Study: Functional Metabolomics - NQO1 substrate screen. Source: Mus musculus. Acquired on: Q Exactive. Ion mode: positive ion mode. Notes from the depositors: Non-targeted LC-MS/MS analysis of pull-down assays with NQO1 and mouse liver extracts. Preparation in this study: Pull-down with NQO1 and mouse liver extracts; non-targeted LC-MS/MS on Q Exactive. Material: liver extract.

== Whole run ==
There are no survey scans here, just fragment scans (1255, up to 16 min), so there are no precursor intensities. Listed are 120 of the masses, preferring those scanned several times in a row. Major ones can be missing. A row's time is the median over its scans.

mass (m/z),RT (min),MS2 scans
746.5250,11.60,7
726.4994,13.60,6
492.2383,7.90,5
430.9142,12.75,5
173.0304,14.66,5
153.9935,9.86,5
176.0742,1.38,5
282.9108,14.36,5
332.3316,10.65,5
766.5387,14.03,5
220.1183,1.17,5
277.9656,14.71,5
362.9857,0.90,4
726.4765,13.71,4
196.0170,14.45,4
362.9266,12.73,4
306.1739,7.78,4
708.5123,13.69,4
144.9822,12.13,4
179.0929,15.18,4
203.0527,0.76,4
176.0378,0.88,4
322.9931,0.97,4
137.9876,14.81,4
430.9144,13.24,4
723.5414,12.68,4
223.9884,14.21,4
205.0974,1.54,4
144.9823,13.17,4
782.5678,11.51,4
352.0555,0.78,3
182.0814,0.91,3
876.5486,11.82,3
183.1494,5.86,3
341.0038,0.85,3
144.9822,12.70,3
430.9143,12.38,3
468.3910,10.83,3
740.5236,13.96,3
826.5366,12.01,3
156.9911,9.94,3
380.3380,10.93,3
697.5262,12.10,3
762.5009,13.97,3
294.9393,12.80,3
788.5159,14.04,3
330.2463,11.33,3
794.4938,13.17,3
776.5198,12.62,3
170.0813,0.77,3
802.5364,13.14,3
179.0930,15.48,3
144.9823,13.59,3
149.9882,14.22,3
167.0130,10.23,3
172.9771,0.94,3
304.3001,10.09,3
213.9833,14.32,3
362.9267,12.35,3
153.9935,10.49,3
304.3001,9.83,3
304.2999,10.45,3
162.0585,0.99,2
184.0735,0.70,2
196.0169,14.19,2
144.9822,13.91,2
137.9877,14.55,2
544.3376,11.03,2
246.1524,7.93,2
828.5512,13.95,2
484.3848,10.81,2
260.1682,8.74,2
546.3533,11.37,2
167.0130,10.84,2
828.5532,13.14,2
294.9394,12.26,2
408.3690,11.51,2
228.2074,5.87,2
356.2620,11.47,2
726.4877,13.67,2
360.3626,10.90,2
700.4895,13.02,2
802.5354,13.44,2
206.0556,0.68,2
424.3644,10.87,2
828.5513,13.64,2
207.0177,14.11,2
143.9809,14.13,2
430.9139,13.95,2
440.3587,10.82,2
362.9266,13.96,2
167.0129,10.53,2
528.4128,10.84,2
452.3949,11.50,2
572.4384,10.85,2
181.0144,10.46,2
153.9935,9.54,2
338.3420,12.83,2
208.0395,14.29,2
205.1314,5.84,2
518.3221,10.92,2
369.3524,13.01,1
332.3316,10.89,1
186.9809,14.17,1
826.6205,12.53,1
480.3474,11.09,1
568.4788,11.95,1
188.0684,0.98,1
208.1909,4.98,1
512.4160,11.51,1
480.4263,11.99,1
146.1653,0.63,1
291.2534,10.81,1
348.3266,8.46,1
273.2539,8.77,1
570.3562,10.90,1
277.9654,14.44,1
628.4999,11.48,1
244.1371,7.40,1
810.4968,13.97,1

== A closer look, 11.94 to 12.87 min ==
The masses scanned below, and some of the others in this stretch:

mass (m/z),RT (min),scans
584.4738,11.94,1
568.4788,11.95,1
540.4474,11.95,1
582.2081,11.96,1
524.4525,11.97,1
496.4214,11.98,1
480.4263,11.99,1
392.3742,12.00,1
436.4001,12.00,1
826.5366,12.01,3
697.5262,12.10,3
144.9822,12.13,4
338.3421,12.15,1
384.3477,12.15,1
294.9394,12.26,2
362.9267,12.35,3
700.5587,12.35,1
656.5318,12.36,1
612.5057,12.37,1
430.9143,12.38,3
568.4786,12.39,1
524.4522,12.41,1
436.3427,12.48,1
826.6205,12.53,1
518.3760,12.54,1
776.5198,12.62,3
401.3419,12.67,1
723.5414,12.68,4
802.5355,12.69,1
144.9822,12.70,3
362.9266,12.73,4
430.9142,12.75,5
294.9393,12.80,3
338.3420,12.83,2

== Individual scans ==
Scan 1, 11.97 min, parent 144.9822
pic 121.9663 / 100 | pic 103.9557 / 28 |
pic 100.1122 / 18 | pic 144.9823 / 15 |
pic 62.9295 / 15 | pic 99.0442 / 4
Reads as inorganic or metal-containing ion. Confidence 0.80.

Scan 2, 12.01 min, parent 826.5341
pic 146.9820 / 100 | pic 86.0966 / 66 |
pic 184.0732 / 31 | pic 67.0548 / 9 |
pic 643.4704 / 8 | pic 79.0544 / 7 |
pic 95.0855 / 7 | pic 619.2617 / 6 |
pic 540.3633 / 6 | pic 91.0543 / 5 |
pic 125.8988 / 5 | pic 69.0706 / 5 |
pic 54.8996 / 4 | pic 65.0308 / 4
Likely formula C46H78NO8P ([M+Na]+, ion C46H78NNaO8P+). Confidence 0.80. Likely class: Glycerophospholipids.
Annotated peaks:
- 146.9820 C2H5NaO4P+
- 95.0855 C7H11+
- 91.0543 C7H7+
- 86.0966 C5H12N+
- 79.0544 C6H7+
- 69.0706 C5H9+
- 67.0548 C5H7+

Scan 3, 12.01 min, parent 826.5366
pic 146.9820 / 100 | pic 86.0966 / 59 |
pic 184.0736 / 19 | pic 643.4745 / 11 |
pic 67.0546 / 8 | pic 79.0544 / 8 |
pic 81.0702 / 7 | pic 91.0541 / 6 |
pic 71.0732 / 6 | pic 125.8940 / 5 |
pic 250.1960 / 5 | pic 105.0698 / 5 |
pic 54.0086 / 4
Likely formula C46H78NO8P ([M+Na]+, ion C46H78NNaO8P+). Confidence 0.80. Likely class: Glycerophospholipids.
Annotated peaks:
- 643.4745 C43H63O4+
- 146.9820 C2H5NaO4P+
- 105.0698 C8H9+
- 91.0541 C7H7+
- 86.0966 C5H12N+
- 81.0702 C6H9+
- 79.0544 C6H7+
- 67.0546 C5H7+

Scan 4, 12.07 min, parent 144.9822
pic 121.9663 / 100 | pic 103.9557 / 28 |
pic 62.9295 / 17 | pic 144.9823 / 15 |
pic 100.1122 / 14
Reads as inorganic or metal-containing ion. Confidence 0.80.

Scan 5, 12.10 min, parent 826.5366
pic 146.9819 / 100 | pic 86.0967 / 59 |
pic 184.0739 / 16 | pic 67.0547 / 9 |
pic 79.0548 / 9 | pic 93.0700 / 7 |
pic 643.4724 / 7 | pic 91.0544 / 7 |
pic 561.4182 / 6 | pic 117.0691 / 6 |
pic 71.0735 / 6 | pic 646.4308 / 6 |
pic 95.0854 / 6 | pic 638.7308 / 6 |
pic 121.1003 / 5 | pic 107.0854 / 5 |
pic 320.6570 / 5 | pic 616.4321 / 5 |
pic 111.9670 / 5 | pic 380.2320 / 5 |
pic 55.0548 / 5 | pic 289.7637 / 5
Probably PC 38:7, C46H78NO8P, as [M+Na]+. This ion alone may not settle the call. Confidence 0.88.
Annotated peaks:
- 616.4321 C31H64NNaO7P+
- 380.2320 C19H36NNaO3P+
- 146.9819 C2H5NaO4P+
- 117.0691 C9H9+
- 107.0854 C8H11+
- 95.0854 C7H11+
- 93.0700 C7H9+
- 91.0544 C7H7+
- 86.0967 C5H12N+
- 79.0548 C6H7+
- 67.0547 C5H7+
- 55.0548 C4H7+

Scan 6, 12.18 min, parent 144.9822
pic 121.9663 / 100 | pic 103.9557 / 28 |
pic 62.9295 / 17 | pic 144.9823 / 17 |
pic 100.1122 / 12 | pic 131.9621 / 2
Reads as inorganic or metal-containing ion. Confidence 0.80.

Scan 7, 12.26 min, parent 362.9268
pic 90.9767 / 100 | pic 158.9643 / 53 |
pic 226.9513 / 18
Reads as salt cluster ion. Confidence 0.94.

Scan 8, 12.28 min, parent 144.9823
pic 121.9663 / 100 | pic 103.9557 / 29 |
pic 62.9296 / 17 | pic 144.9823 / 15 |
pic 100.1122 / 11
Reads as inorganic or metal-containing ion. Confidence 0.80.

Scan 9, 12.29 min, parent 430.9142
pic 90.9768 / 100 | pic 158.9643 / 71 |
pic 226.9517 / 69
Reads as salt cluster ion. Confidence 0.84.

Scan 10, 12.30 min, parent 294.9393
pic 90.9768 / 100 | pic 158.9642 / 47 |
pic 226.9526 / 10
Reads as salt cluster ion. Confidence 0.80.

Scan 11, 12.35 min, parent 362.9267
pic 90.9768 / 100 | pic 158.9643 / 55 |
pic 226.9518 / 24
Reads as salt cluster ion. Confidence 0.80.

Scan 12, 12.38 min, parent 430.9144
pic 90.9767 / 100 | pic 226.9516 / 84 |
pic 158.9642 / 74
Reads as salt cluster ion. Confidence 0.84.

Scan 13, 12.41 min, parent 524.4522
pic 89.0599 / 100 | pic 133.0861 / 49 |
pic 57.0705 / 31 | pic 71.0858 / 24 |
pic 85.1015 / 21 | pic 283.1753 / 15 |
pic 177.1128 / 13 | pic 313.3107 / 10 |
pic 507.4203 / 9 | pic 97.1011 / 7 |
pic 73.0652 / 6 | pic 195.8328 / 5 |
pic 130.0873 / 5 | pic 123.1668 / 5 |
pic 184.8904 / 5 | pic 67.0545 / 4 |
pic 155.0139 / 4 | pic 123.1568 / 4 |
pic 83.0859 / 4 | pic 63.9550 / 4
[M+NH4]+ of C28H58O7; a weak lead is CCCCCCCCCCCCCCCCOCCOCCOCCOCCOCCOCCO or something close to it. Confidence 0.65. Likely class: Organooxygen compounds.
Annotated peaks:
- 283.1753 C12H27O7+
- 97.1011 C7H13+
- 85.1015 C6H13+
- 73.0652 C4H9O+
- 71.0858 C5H11+
- 67.0545 C5H7+
- 57.0705 C4H9+

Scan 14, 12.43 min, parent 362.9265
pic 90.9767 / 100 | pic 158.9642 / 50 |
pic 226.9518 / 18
Reads as salt cluster ion. Confidence 0.80.

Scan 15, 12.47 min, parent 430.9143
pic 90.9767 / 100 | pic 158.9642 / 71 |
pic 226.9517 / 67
Reads as salt cluster ion. Confidence 0.84.

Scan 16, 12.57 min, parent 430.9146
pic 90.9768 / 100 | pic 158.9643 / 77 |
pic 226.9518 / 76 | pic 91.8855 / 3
Reads as salt cluster ion. Confidence 0.84.

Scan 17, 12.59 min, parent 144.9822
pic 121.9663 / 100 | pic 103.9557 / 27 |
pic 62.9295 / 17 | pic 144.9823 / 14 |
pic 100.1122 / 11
Reads as inorganic or metal-containing ion. Confidence 0.80.

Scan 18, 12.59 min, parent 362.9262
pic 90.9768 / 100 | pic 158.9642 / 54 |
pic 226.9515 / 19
Reads as salt cluster ion. Confidence 0.80.

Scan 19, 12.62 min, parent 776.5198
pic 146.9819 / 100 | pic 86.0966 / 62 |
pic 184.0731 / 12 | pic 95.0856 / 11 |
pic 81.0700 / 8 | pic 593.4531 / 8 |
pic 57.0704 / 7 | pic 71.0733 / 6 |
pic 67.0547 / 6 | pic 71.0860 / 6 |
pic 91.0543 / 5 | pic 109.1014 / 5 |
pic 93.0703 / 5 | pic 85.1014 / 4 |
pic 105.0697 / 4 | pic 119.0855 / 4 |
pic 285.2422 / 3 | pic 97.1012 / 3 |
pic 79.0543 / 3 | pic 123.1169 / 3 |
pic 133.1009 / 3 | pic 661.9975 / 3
Likely formula C42H76NO8P ([M+Na]+, ion C42H76NNaO8P+). Confidence 0.93. Likely class: Glycerophospholipids.
Annotated peaks:
- 146.9819 C2H5NaO4P+
- 109.1014 C8H13+
- 95.0856 C7H11+
- 93.0703 C7H9+
- 91.0543 C7H7+
- 86.0966 C5H12N+
- 85.1014 C6H13+
- 81.0700 C6H9+
- 71.0860 C5H11+
- 67.0547 C5H7+
- 57.0704 C4H9+

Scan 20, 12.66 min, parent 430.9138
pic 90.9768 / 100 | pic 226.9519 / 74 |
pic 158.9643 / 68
Reads as salt cluster ion. Confidence 0.84.

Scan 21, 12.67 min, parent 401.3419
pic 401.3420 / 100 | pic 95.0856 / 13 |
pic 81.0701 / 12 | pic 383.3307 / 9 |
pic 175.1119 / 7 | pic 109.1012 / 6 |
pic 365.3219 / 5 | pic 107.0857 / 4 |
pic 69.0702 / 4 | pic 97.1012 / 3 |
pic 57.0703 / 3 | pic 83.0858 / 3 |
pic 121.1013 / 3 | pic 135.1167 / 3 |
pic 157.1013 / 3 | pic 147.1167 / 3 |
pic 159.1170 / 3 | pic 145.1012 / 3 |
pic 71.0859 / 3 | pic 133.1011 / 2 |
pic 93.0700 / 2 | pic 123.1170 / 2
[M+H]+, C27H44O2, CC(C)CCCC(C)C1CCC2C3C(=O)C=C4CC(O)CCC4(C)C3CCC12C, 7-Oxocholesterol [level 2]. Class: Steroids and steroid derivatives.
Annotated peaks:
- 401.3420 C27H45O2+ precursor
- 383.3307 C27H43O+ loss of H2O
- 175.1119 C12H15O+
- 159.1170 C12H15+
- 157.1013 C12H13+
- 147.1167 C11H15+
- 145.1012 C11H13+
- 135.1167 C10H15+
- 133.1011 C10H13+
- 123.1170 C9H15+
- 121.1013 C9H13+
- 109.1012 C8H13+
- 107.0857 C8H11+
- 95.0856 C7H11+
- 93.0700 C7H9+
- 83.0858 C6H11+
- 81.0701 C6H9+
- 69.0702 C5H9+
- 57.0703 C4H9+

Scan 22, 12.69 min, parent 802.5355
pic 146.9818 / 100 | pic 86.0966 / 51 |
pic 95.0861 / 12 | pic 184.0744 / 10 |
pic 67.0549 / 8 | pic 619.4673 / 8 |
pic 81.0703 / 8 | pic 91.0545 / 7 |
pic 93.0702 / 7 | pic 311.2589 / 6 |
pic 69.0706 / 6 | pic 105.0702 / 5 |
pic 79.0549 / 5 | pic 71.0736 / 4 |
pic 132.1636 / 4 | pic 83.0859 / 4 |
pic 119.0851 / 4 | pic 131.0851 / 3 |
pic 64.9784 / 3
Probably PC 36:5, C44H78NO8P, as [M+Na]+. Confidence 0.88.
Annotated peaks:
- 619.4673 C32H69NaO7P+
- 311.2589 C19H35O3+
- 146.9818 C2H5NaO4P+
- 105.0702 C8H9+
- 95.0861 C7H11+
- 93.0702 C7H9+
- 91.0545 C7H7+
- 86.0966 C5H12N+
- 81.0703 C6H9+
- 79.0549 C6H7+
- 69.0706 C5H9+
- 67.0549 C5H7+

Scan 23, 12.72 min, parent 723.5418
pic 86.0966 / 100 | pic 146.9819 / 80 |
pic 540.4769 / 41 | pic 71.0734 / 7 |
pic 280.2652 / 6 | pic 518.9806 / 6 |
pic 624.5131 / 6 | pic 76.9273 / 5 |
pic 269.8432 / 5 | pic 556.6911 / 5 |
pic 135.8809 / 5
Likely formula C39H77N2O6P ([M+Na]+, ion C39H77N2NaO6P+). Confidence 0.96.
Annotated peaks:
- 624.5131 C37H71NO4P+ loss of C2H6NNaO2
- 146.9819 C2H5NaO4P+
- 86.0966 C5H12N+

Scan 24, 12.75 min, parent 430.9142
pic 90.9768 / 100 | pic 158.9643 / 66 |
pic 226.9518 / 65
Reads as salt cluster ion. Confidence 0.84.

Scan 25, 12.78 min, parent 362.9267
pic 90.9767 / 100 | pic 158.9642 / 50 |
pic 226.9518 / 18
Reads as salt cluster ion. Confidence 0.80.

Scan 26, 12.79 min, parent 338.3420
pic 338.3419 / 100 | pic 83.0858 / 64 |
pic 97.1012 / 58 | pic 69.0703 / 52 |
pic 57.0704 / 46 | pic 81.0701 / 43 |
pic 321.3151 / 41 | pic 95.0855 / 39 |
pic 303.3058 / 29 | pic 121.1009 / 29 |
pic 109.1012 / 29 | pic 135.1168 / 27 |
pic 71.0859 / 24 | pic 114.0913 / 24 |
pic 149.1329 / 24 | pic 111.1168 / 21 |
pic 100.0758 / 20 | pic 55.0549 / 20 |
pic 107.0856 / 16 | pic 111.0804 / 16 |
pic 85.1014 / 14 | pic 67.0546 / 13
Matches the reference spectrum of FA 22:1 amide: C22H43NO, ion [M+H]+. Class: fatty acid amide.
Annotated peaks:
- 338.3419 C22H44NO+ precursor
- 321.3151 C22H41O+ loss of NH3
- 303.3058 C22H39+ loss of H2O + NH3
- 149.1329 C11H17+
- 135.1168 C10H15+
- 121.1009 C9H13+
- 114.0913 C6H12NO+
- 111.1168 C8H15+
- 111.0804 C7H11O+
- 109.1012 C8H13+
- 107.0856 C8H11+
- 100.0758 C5H10NO+
- 97.1012 C7H13+
- 95.0855 C7H11+
- 85.1014 C6H13+
- 83.0858 C6H11+
- 81.0701 C6H9+
- 71.0859 C5H11+
- 69.0703 C5H9+
- 67.0546 C5H7+
- 57.0704 C4H9+
- 55.0549 C4H7+

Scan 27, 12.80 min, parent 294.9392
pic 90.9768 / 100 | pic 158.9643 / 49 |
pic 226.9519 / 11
Reads as salt cluster ion. Confidence 0.80.

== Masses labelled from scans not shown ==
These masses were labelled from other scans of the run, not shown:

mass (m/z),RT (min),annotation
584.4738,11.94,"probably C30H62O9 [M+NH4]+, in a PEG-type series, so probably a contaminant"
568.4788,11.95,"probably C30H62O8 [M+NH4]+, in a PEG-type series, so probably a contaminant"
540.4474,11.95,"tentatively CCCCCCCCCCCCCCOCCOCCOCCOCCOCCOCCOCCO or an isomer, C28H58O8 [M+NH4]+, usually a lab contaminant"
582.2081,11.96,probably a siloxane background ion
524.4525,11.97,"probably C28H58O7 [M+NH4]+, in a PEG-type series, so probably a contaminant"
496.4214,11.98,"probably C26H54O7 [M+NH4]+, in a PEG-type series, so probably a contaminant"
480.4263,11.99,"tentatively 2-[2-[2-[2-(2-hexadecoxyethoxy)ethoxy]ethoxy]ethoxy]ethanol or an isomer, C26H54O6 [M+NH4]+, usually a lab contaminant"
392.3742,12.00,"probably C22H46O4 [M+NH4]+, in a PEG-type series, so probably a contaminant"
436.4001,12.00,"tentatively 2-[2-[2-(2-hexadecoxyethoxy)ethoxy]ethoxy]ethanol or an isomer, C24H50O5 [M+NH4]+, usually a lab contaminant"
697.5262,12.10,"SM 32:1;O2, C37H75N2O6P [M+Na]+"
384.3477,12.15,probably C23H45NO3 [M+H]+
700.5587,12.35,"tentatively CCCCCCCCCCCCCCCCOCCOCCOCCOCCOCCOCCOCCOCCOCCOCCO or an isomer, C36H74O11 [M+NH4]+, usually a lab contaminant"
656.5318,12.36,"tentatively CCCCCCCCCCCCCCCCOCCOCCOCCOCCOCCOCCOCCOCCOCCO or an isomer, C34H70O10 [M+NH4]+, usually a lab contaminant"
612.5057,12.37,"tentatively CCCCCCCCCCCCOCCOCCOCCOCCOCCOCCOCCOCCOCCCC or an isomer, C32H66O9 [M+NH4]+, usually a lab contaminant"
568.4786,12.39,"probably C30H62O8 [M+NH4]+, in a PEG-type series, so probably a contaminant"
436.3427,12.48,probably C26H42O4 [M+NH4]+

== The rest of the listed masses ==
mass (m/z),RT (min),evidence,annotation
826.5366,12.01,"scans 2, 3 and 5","likely PC 38:7, C46H78NO8P [M+Na]+"
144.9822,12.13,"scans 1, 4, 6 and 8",probably an inorganic or metal-containing ion
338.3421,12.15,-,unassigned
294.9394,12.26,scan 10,probably a salt cluster ion
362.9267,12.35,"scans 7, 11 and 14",probably a salt cluster ion
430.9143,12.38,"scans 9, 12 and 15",probably a salt cluster ion
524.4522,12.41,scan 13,"tentatively CCCCCCCCCCCCCCCCOCCOCCOCCOCCOCCOCCO or an isomer, C28H58O7 [M+NH4]+, usually a lab contaminant"
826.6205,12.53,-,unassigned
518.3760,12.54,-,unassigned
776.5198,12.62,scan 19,probably C42H76NO8P [M+Na]+
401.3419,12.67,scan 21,"putatively 7-Oxocholesterol, C27H44O2 [M+H]+"
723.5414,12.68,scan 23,probably C39H77N2O6P [M+Na]+
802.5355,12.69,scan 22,"likely PC 36:5, C44H78NO8P [M+Na]+"
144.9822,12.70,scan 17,probably an inorganic or metal-containing ion
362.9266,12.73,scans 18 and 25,probably a salt cluster ion
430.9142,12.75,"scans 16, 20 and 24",probably a salt cluster ion
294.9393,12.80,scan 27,probably a salt cluster ion
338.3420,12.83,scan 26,"putatively FA 22:1 amide, C22H43NO [M+H]+, usually a lab contaminant"